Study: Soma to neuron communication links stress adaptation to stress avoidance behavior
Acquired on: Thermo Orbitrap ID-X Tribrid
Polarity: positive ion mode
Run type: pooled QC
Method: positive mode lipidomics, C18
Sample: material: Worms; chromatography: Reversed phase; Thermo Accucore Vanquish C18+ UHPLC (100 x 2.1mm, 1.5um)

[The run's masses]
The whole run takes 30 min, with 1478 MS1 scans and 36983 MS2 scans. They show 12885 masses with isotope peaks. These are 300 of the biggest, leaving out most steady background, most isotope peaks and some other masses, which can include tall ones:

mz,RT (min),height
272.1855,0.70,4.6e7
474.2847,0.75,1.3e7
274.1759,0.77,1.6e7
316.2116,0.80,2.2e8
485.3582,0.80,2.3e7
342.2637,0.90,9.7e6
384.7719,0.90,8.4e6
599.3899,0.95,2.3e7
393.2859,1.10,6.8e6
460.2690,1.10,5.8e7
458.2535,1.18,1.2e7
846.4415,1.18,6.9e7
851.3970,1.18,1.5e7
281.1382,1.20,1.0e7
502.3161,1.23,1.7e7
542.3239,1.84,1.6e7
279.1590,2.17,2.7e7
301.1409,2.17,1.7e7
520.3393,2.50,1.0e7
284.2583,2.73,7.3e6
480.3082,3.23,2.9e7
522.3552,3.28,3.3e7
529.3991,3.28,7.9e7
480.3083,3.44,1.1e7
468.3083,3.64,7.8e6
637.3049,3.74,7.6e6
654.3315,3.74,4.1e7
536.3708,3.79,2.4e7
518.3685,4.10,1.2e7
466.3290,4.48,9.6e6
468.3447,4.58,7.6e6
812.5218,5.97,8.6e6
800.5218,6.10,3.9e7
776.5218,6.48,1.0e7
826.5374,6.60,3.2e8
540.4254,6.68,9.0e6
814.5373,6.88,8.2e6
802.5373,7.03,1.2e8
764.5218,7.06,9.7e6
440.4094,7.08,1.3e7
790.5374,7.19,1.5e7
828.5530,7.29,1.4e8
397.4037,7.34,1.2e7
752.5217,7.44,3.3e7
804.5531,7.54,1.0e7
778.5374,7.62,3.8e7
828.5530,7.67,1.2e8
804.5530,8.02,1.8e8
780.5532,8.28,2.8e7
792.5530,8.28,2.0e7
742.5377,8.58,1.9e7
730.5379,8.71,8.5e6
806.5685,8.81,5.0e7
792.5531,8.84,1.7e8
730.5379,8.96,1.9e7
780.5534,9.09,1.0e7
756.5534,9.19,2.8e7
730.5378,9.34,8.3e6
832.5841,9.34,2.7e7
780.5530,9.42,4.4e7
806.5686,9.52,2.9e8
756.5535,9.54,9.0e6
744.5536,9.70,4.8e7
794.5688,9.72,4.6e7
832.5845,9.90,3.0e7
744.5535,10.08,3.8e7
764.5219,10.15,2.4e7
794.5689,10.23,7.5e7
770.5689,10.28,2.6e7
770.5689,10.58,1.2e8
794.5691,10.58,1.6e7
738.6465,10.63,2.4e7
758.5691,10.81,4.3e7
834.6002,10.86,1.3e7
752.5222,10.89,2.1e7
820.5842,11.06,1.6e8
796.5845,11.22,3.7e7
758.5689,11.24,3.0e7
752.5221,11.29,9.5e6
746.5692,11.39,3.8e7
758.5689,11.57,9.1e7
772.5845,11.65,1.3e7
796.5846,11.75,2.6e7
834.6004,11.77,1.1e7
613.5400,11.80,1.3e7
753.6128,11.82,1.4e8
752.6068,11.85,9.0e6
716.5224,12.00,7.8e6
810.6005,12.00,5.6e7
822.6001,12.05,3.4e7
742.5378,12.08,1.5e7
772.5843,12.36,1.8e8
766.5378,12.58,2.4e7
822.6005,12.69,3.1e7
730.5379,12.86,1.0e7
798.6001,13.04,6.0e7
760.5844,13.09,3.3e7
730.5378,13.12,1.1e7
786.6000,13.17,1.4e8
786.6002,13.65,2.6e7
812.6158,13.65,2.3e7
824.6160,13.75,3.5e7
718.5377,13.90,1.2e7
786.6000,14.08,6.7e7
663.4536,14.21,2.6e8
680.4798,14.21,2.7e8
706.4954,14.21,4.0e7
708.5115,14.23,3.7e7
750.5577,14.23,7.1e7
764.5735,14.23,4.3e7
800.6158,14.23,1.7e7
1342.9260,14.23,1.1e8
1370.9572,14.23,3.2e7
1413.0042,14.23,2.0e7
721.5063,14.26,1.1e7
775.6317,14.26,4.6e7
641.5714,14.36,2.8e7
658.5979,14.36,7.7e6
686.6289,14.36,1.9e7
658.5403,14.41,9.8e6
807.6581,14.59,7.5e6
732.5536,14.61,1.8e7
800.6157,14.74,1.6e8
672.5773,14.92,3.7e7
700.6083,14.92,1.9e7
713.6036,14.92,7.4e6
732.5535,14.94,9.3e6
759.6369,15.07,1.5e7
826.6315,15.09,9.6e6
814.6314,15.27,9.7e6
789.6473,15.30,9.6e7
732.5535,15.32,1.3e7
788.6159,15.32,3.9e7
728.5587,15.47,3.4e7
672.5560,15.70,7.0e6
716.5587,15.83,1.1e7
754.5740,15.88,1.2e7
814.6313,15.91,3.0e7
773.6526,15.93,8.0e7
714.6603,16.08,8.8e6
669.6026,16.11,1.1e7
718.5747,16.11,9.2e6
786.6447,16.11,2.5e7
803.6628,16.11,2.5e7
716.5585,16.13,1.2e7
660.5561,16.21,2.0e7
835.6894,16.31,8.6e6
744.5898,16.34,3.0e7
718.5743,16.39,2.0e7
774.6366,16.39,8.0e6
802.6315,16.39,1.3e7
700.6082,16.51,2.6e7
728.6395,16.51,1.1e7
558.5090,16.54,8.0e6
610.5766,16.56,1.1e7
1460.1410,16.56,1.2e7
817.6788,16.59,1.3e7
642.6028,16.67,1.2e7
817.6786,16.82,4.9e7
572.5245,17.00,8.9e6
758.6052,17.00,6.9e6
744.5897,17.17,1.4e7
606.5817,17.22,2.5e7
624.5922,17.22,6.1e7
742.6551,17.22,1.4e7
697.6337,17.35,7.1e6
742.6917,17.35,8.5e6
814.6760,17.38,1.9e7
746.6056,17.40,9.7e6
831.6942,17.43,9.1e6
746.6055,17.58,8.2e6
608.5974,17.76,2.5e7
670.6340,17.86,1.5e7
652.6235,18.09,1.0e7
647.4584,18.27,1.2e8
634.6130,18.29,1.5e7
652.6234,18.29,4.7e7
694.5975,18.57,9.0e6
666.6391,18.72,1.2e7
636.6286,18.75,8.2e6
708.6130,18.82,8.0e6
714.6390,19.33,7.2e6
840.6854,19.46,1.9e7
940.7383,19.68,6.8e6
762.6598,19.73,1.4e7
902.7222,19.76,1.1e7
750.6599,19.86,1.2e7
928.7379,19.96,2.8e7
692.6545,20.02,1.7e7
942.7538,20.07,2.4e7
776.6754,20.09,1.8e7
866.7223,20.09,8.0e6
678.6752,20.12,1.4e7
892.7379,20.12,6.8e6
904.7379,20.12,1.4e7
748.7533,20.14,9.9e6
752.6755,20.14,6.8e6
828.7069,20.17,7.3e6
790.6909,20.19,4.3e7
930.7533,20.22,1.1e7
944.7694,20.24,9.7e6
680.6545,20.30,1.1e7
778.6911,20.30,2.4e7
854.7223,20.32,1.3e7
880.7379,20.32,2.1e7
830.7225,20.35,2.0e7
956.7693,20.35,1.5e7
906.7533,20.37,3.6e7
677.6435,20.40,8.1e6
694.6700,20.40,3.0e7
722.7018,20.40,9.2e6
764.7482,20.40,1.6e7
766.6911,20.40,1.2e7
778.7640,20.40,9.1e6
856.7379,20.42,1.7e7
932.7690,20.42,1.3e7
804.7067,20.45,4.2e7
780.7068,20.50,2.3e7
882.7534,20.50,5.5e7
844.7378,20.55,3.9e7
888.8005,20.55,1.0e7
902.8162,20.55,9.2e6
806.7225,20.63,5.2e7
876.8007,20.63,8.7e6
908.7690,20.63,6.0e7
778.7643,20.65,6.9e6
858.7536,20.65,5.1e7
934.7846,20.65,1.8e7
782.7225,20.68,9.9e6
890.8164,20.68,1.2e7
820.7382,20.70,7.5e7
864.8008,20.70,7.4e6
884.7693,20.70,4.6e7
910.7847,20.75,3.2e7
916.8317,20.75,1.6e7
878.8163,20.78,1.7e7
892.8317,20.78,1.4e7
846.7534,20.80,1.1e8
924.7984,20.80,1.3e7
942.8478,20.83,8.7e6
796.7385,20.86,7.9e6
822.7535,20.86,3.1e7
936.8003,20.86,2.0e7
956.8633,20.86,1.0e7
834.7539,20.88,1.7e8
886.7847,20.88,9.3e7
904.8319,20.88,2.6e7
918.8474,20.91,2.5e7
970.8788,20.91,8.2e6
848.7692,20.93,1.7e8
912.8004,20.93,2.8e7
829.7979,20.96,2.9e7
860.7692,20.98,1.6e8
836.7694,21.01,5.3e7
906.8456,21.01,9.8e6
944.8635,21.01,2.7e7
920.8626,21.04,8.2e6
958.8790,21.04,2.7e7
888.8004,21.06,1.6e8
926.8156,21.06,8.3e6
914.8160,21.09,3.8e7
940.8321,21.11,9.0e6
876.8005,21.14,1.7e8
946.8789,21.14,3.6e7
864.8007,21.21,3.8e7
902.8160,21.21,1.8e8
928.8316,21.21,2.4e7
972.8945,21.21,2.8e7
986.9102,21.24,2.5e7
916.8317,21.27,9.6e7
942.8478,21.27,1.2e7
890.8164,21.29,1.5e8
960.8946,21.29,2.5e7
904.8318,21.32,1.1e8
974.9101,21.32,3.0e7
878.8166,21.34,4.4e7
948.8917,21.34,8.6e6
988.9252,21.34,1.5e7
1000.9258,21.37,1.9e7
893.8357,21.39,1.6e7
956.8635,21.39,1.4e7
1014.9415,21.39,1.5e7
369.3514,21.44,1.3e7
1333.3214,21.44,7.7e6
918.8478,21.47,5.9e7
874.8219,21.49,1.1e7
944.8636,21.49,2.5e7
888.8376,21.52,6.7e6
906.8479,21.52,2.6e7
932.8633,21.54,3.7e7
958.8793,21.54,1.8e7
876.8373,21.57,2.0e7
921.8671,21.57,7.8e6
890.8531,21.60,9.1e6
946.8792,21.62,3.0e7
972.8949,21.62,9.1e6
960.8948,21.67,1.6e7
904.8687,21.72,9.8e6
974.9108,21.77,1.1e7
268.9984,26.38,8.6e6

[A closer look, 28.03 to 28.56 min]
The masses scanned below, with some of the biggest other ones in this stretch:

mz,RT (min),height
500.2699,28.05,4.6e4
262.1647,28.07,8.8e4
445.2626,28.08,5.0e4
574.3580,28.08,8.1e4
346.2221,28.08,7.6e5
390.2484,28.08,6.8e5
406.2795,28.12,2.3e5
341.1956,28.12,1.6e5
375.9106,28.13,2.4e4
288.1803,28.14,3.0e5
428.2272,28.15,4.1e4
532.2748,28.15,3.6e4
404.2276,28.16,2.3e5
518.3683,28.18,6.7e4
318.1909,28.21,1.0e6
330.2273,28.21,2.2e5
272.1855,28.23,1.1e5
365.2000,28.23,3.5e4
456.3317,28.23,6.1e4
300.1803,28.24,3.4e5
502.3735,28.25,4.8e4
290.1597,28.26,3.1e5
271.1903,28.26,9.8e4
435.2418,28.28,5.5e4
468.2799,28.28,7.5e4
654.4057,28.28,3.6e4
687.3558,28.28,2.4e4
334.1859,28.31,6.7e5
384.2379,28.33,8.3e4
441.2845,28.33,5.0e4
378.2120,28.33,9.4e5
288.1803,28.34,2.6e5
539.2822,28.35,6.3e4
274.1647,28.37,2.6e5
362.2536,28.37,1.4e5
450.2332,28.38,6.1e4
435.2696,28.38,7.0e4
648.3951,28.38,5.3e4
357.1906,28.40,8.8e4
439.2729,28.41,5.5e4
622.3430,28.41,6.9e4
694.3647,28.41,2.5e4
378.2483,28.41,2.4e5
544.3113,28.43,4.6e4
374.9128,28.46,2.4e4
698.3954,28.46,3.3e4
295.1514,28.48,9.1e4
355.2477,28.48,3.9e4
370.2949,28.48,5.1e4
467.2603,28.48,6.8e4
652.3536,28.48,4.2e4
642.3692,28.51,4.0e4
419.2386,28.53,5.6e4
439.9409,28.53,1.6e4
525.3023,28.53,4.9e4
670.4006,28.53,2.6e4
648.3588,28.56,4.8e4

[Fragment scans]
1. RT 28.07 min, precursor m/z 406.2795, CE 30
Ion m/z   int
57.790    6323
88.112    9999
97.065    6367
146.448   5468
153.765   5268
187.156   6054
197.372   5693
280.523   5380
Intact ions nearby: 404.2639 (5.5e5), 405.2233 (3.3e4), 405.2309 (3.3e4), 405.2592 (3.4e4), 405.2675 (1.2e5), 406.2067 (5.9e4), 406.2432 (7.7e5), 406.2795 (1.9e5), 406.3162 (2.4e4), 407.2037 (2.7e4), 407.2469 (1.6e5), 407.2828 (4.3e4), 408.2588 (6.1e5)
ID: Tentative composition C20H40NO7+. A better scan would help confirm this. Much of the strong signal is not assigned to this ion. The spectrum may be mixed.

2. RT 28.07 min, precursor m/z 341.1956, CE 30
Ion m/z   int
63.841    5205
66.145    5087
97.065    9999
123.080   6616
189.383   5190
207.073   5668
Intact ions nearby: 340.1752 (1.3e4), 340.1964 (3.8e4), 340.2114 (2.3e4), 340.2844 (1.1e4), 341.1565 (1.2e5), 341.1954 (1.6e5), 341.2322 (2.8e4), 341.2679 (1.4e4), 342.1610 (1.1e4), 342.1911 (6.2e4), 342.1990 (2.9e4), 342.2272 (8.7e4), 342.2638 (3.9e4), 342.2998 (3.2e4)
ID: Tentative composition C18H29O6+. A better scan would help confirm this. Much of the strong signal is not assigned to this ion. The spectrum may be mixed.

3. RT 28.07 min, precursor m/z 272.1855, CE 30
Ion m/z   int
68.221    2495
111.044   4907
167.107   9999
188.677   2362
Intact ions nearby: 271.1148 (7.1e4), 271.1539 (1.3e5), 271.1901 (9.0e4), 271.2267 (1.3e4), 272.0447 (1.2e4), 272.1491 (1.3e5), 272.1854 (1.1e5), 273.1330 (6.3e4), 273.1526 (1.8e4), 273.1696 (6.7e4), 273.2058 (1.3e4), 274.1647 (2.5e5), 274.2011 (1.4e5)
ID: The ion is C14H26NO4+. (p = 0.92) The spectrum may be mixed.
Peaks:
111.044 C6H7O2+
167.107 C10H15O2+

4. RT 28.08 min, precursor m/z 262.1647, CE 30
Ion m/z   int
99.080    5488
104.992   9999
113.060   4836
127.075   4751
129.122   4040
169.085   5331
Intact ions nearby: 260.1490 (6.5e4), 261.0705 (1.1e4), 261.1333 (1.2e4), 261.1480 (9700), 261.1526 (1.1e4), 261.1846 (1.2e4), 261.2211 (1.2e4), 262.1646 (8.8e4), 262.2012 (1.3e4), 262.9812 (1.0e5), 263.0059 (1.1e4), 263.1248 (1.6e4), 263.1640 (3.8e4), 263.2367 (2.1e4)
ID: Tentative composition C12H24NO5+. The call may need more than this one scan. (p = 0.84).
Peaks:
99.080 C6H11O+
113.060 C6H9O2+
127.075 C7H11O2+
169.085 C9H13O3+

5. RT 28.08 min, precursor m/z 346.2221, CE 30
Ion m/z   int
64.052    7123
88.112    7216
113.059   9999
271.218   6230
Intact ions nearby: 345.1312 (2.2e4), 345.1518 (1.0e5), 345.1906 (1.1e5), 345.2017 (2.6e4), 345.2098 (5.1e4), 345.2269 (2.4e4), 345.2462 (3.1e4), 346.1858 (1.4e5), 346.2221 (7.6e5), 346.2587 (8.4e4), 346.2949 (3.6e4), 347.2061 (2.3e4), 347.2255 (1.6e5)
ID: Tentative composition C17H32NO6+. A better scan would help confirm this. (p = 0.88).
Peaks:
88.112 C5H14N+
113.059 C6H9O2+

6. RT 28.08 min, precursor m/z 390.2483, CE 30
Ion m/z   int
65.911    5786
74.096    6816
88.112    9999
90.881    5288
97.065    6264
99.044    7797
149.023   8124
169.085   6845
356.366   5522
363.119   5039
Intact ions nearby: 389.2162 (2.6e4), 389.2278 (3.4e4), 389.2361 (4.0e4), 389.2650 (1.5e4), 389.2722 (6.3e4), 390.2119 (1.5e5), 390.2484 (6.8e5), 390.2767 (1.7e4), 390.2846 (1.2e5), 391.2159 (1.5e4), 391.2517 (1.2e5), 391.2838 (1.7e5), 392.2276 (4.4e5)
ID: Tentative composition C19H36NO7+. (p = 0.67).
Peaks:
74.096 C4H12N+
88.112 C5H14N+
97.065 C6H9O+
99.044 C5H7O2+
149.023 C8H5O3+
169.085 C9H13O3+

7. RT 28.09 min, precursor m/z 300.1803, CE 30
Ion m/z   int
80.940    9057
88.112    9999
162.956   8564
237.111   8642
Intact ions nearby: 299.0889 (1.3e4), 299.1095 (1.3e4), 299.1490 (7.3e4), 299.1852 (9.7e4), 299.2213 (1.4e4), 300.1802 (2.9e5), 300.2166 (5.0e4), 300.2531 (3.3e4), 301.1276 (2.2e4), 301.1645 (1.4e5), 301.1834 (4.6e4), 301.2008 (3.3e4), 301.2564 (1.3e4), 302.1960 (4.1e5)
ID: Tentative composition C15H26NO5+. (p = 0.89).
Peaks:
88.112 C5H14N+
237.111 C13H17O4+

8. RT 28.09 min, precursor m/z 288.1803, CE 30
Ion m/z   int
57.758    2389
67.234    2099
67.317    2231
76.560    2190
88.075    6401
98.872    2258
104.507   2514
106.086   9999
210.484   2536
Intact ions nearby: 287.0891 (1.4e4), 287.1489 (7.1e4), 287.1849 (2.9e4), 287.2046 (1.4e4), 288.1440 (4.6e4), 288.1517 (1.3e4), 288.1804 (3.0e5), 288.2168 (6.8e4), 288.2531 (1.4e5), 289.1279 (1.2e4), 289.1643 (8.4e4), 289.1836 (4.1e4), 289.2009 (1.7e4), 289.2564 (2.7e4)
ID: The ion is C14H26NO5+. (p = 0.91).
Peaks:
88.075 C4H10NO+
106.086 C4H12NO2+

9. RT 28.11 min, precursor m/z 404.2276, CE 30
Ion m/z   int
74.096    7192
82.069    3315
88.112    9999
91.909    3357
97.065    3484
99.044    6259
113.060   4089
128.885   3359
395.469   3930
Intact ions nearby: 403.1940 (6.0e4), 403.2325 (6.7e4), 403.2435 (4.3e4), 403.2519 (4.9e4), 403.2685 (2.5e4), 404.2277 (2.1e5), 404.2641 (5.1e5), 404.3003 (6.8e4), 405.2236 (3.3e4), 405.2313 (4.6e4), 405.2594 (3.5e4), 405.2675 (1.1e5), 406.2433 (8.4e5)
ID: Tentative composition C19H34NO8+. (p = 0.54) The spectrum may be mixed.
Peaks:
74.096 C4H12N+
88.112 C5H14N+
97.065 C6H9O+
99.044 C5H7O2+
113.060 C6H9O2+

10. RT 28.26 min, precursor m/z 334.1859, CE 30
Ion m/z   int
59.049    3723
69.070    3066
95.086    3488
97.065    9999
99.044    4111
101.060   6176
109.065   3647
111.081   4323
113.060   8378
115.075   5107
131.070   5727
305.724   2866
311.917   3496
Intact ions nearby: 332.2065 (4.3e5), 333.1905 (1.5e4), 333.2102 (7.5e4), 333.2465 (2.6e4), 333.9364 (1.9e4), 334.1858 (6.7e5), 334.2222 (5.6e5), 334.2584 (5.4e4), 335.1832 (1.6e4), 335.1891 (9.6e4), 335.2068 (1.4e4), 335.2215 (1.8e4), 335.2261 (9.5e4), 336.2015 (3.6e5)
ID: The ion is C15H28NO7+. (p = 0.97).
Peaks:
59.049 C3H7O+
69.070 C5H9+
95.086 C7H11+
97.065 C6H9O+
99.044 C5H7O2+
101.060 C5H9O2+
109.065 C7H9O+
111.081 C7H11O+
113.060 C6H9O2+
115.075 C6H11O2+
131.070 C6H11O3+

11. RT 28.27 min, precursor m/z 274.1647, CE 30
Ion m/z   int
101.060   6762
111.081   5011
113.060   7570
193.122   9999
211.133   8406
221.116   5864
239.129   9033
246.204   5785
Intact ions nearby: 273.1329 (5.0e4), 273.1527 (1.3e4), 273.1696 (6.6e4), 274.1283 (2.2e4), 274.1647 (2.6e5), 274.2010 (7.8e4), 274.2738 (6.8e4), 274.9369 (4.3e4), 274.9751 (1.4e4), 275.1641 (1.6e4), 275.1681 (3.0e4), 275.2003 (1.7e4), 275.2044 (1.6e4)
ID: Ion C13H24NO5+, likely [M+NH4]+ of C13H20O5; structure open. (p = 0.94).
Peaks:
101.060 C5H9O2+
111.081 C7H11O+
113.060 C6H9O2+
193.122 C12H17O2+
211.133 C12H19O3+
221.116 C13H17O3+
Ranked candidates for C13H20O5 [M+NH4]+:
CC1CC(C)(C2OC(=O)C(C)C(O)C2C)OC1=O (19%)
CC(=O)C1(C)CC2(O)CC(C)(C(C)=O)OC2(C)O1 (8%)
something else (73%)

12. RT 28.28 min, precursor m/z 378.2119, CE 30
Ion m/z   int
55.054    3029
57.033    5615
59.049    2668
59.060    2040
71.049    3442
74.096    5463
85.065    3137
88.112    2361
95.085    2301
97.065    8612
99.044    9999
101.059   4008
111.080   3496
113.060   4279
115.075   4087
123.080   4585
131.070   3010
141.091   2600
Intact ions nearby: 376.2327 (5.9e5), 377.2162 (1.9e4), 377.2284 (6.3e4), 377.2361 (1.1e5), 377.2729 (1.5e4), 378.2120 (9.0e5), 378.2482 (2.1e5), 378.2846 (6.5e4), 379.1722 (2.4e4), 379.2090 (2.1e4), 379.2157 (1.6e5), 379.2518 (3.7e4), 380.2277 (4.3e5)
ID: The ion is C17H32NO8+. (p = 0.91).
Peaks:
55.054 C4H7+
57.033 C3H5O+
59.049 C3H7O+
71.049 C4H7O+
85.065 C5H9O+
95.085 C7H11+
97.065 C6H9O+
99.044 C5H7O2+
101.059 C5H9O2+
111.080 C7H11O+
113.060 C6H9O2+
115.075 C6H11O2+
123.080 C8H11O+
131.070 C6H11O3+
141.091 C8H13O2+

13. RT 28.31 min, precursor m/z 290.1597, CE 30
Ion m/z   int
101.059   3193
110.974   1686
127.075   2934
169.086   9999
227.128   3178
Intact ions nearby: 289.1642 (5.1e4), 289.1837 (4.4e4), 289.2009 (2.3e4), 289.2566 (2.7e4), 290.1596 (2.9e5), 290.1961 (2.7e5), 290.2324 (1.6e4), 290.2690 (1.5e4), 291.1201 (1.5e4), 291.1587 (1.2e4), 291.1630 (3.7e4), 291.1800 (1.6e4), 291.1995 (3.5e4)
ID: The ion is C13H24NO6+. (p = 0.95).
Peaks:
101.059 C5H9O2+
127.075 C7H11O2+
169.086 C9H13O3+
227.128 C12H19O4+

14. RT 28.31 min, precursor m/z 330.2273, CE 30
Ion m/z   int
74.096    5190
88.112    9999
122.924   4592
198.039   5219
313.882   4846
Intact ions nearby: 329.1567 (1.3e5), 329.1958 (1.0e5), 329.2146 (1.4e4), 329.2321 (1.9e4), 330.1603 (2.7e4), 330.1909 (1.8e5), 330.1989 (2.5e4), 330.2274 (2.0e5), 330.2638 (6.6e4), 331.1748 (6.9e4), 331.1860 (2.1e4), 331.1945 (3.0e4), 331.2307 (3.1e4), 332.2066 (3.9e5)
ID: The ion is C17H32NO5+. (p = 0.99).
Peaks:
74.096 C4H12N+
88.112 C5H14N+
Ranked candidates for C17H28O5 [M+NH4]+:
Arteether, CCOC1OC2OC3(C)CCC4C(C)CCC(C1C)C24OO3 (26%)
something else (74%)

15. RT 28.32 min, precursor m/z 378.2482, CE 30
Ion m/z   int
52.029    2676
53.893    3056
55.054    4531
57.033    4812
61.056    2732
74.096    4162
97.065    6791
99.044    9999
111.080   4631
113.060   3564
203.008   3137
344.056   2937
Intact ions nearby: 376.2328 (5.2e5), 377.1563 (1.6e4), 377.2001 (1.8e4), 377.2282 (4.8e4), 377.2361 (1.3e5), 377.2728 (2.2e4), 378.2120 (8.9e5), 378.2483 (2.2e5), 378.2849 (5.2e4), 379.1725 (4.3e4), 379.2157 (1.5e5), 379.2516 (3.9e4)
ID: The ion is C18H36NO7+. (p = 0.97).
Peaks:
55.054 C4H7+
57.033 C3H5O+
97.065 C6H9O+
99.044 C5H7O2+
111.080 C7H11O+
113.060 C6H9O2+

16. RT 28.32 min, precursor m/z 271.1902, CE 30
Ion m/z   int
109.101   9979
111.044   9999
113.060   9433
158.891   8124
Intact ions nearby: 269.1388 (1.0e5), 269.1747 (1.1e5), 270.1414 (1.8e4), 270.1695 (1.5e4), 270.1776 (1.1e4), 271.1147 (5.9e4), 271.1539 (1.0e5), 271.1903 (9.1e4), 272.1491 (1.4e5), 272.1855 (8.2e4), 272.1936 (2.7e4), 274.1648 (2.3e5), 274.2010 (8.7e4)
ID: The ion is C15H27O4+. (p = 0.96).
Peaks:
109.101 C8H13+
111.044 C6H7O2+
113.060 C6H9O2+

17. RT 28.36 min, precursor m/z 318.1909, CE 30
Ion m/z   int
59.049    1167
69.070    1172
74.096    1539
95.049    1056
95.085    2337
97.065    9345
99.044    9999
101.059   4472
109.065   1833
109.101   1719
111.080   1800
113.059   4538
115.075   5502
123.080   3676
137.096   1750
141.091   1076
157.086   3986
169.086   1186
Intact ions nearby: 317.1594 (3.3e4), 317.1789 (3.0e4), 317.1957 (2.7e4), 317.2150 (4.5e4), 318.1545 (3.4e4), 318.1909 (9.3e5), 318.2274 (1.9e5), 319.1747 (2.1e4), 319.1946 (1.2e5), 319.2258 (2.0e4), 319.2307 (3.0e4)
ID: Ion C15H28NO6+, likely [M+NH4]+ of C15H24O6; structure open. (p = 0.94).
Peaks:
59.049 C3H7O+
69.070 C5H9+
95.049 C6H7O+
95.085 C7H11+
97.065 C6H9O+
99.044 C5H7O2+
101.059 C5H9O2+
109.065 C7H9O+
109.101 C8H13+
111.080 C7H11O+
113.059 C6H9O2+
115.075 C6H11O2+
123.080 C8H11O+
137.096 C9H13O+
141.091 C8H13O2+
157.086 C8H13O3+
169.086 C9H13O3+

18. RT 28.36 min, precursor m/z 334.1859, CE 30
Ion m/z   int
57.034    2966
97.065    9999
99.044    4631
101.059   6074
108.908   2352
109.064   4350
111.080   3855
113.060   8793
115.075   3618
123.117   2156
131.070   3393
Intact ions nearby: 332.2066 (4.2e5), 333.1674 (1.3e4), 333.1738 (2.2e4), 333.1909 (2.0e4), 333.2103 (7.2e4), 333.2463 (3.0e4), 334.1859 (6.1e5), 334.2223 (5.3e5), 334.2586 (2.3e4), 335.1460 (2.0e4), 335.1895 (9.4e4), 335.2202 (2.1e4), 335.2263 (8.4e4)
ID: The ion is C15H28NO7+. (p = 0.97).
Peaks:
57.034 C3H5O+
97.065 C6H9O+
99.044 C5H7O2+
101.059 C5H9O2+
109.064 C7H9O+
111.080 C7H11O+
113.060 C6H9O2+
115.075 C6H11O2+
123.117 C9H15+
131.070 C6H11O3+

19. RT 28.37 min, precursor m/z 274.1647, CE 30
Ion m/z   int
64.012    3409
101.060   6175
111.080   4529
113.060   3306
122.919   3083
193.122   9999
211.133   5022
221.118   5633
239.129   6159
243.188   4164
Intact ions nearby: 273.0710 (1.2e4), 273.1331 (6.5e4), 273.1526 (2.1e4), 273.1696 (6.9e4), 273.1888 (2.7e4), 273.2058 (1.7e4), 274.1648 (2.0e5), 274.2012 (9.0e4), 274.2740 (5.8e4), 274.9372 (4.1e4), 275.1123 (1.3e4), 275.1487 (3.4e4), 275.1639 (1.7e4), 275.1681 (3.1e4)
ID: Ion C13H24NO5+, likely [M+NH4]+ of C13H20O5; structure open. (p = 0.94).
Peaks:
101.060 C5H9O2+
111.080 C7H11O+
113.060 C6H9O2+
193.122 C12H17O2+
211.133 C12H19O3+
221.118 C13H17O3+

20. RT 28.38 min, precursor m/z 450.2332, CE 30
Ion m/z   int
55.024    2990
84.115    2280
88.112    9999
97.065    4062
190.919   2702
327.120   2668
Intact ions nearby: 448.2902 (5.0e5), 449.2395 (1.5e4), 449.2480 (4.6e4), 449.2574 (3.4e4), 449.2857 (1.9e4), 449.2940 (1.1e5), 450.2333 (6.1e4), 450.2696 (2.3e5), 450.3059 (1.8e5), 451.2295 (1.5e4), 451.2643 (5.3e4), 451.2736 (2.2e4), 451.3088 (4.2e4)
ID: By mass alone: 97.065 C6H9O+, 88.112 C5H14N+. Ranked ion formulas (unconfirmed): C20H36NO10+, score 0.19. The spectrum may be mixed.

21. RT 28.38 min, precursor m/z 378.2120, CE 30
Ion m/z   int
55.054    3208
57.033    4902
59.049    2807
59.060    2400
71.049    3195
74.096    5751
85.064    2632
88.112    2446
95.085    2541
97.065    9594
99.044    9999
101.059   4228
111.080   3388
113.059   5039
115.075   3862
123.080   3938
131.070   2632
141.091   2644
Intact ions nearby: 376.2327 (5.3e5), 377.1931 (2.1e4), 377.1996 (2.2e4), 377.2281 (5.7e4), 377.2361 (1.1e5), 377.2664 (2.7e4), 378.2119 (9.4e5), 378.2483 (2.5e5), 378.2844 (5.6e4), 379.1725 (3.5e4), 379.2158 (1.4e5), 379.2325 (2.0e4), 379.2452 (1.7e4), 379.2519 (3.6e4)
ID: The ion is C17H32NO8+. (p = 0.91).
Peaks:
55.054 C4H7+
57.033 C3H5O+
59.049 C3H7O+
71.049 C4H7O+
85.064 C5H9O+
95.085 C7H11+
97.065 C6H9O+
99.044 C5H7O2+
101.059 C5H9O2+
111.080 C7H11O+
113.059 C6H9O2+
115.075 C6H11O2+
123.080 C8H11O+
131.070 C6H11O3+
141.091 C8H13O2+

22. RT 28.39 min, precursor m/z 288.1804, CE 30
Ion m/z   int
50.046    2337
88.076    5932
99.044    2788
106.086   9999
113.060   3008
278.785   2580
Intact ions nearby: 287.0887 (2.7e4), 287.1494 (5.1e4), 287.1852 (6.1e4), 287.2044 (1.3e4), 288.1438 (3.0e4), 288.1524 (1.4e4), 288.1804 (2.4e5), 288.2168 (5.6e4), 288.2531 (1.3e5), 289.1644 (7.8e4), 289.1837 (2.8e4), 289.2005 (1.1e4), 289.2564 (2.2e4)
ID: The ion is C14H26NO5+. (p = 0.97).
Peaks:
88.076 C4H10NO+
99.044 C5H7O2+
106.086 C4H12NO2+
113.060 C6H9O2+

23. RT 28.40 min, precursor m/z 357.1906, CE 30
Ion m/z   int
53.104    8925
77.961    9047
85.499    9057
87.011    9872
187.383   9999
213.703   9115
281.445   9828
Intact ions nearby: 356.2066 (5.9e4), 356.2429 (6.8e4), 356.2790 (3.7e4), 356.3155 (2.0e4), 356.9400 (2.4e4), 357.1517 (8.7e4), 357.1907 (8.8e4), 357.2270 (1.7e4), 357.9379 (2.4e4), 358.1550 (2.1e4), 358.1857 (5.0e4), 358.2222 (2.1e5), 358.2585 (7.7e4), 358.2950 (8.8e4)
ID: Tentative composition C18H29O7+. Another ion of the same compound would help confirm this. Much of the strong signal is not assigned to this ion. The spectrum may be mixed.

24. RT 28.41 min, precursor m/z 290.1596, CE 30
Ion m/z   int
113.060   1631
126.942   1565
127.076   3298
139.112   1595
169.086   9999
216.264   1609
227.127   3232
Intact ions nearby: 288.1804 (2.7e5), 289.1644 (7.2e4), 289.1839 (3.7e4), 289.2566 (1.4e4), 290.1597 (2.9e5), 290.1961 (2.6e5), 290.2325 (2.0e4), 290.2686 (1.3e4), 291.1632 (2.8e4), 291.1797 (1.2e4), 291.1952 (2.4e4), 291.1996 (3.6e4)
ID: The ion is C13H24NO6+. (p = 0.92).
Peaks:
113.060 C6H9O2+
127.076 C7H11O2+
169.086 C9H13O3+
227.127 C12H19O4+

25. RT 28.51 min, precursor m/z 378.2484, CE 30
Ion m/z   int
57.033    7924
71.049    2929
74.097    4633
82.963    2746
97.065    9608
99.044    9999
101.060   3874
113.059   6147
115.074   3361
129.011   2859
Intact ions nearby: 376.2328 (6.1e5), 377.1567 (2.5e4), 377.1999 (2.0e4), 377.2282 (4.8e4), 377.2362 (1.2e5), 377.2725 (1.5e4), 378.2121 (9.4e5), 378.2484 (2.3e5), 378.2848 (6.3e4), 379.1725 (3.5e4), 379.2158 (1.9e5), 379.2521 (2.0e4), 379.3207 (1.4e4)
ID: The ion is C18H36NO7+. (p = 0.90).
Peaks:
57.033 C3H5O+
71.049 C4H7O+
97.065 C6H9O+
99.044 C5H7O2+
101.060 C5H9O2+
113.059 C6H9O2+
115.074 C6H11O2+

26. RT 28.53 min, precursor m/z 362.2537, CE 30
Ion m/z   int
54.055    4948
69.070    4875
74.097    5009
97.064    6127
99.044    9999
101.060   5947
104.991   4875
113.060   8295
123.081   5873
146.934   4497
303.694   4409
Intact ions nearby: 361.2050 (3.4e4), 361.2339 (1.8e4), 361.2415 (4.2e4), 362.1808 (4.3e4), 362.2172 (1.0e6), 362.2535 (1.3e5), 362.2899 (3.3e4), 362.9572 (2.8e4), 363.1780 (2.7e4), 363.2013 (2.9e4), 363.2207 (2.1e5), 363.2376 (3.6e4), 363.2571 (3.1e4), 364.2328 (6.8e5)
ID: The ion is C18H36NO6+. (p = 0.92).
Peaks:
69.070 C5H9+
74.097 C4H12N+
97.064 C6H9O+
99.044 C5H7O2+
101.060 C5H9O2+
113.060 C6H9O2+
123.081 C8H11O+

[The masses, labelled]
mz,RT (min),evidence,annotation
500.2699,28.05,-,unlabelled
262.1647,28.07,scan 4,tentatively C12H24NO5+
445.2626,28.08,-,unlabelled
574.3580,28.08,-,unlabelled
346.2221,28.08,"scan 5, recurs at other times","tentatively C17H32NO6+ (perhaps background, or a peak's tail)"
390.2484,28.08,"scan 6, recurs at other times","tentatively C19H36NO7+ (perhaps background, or a peak's tail)"
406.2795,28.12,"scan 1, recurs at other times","tentatively C20H40NO7+ (the spectrum may be mixed) (perhaps background, or a peak's tail)"
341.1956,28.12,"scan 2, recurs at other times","tentatively C18H29O6+ (the spectrum may be mixed) (perhaps background, or a peak's tail)"
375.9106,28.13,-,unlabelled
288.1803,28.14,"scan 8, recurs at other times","C14H26NO5+ (perhaps background, or a peak's tail)"
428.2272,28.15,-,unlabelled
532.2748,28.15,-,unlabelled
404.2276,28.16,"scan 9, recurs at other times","tentatively C19H34NO8+ (the spectrum may be mixed) (perhaps background, or a peak's tail)"
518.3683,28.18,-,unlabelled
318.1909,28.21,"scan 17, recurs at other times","probably C15H24O6 [M+NH4]+ (perhaps background, or a peak's tail)"
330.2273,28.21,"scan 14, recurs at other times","C17H32NO5+ (perhaps background, or a peak's tail)"
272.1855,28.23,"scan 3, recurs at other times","C14H26NO4+ (the spectrum may be mixed) (perhaps background, or a peak's tail)"
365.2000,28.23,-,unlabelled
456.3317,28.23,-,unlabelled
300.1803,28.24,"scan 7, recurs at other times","tentatively C15H26NO5+ (perhaps background, or a peak's tail)"
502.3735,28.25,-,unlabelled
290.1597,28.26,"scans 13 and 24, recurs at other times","C13H24NO6+ (perhaps background, or a peak's tail)"
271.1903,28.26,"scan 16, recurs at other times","C15H27O4+ (perhaps background, or a peak's tail)"
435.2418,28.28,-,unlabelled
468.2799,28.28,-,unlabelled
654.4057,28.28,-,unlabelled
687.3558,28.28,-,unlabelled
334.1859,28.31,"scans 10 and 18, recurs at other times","C15H28NO7+ (perhaps background, or a peak's tail)"
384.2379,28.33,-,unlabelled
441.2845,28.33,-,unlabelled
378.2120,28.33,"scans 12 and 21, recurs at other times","C17H32NO8+ (perhaps background, or a peak's tail)"
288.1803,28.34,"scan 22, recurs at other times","C14H26NO5+ (perhaps background, or a peak's tail)"
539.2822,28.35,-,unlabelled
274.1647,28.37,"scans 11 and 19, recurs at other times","probably C13H20O5 [M+NH4]+ (perhaps background, or a peak's tail)"
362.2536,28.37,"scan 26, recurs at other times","C18H36NO6+ (perhaps background, or a peak's tail)"
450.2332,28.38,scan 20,unlabelled
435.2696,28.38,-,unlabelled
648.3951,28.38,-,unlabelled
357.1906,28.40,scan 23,tentatively C18H29O7+ (the spectrum may be mixed)
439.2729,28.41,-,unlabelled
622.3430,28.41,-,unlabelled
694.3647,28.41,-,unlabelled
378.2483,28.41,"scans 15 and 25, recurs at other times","C18H36NO7+ (perhaps background, or a peak's tail)"
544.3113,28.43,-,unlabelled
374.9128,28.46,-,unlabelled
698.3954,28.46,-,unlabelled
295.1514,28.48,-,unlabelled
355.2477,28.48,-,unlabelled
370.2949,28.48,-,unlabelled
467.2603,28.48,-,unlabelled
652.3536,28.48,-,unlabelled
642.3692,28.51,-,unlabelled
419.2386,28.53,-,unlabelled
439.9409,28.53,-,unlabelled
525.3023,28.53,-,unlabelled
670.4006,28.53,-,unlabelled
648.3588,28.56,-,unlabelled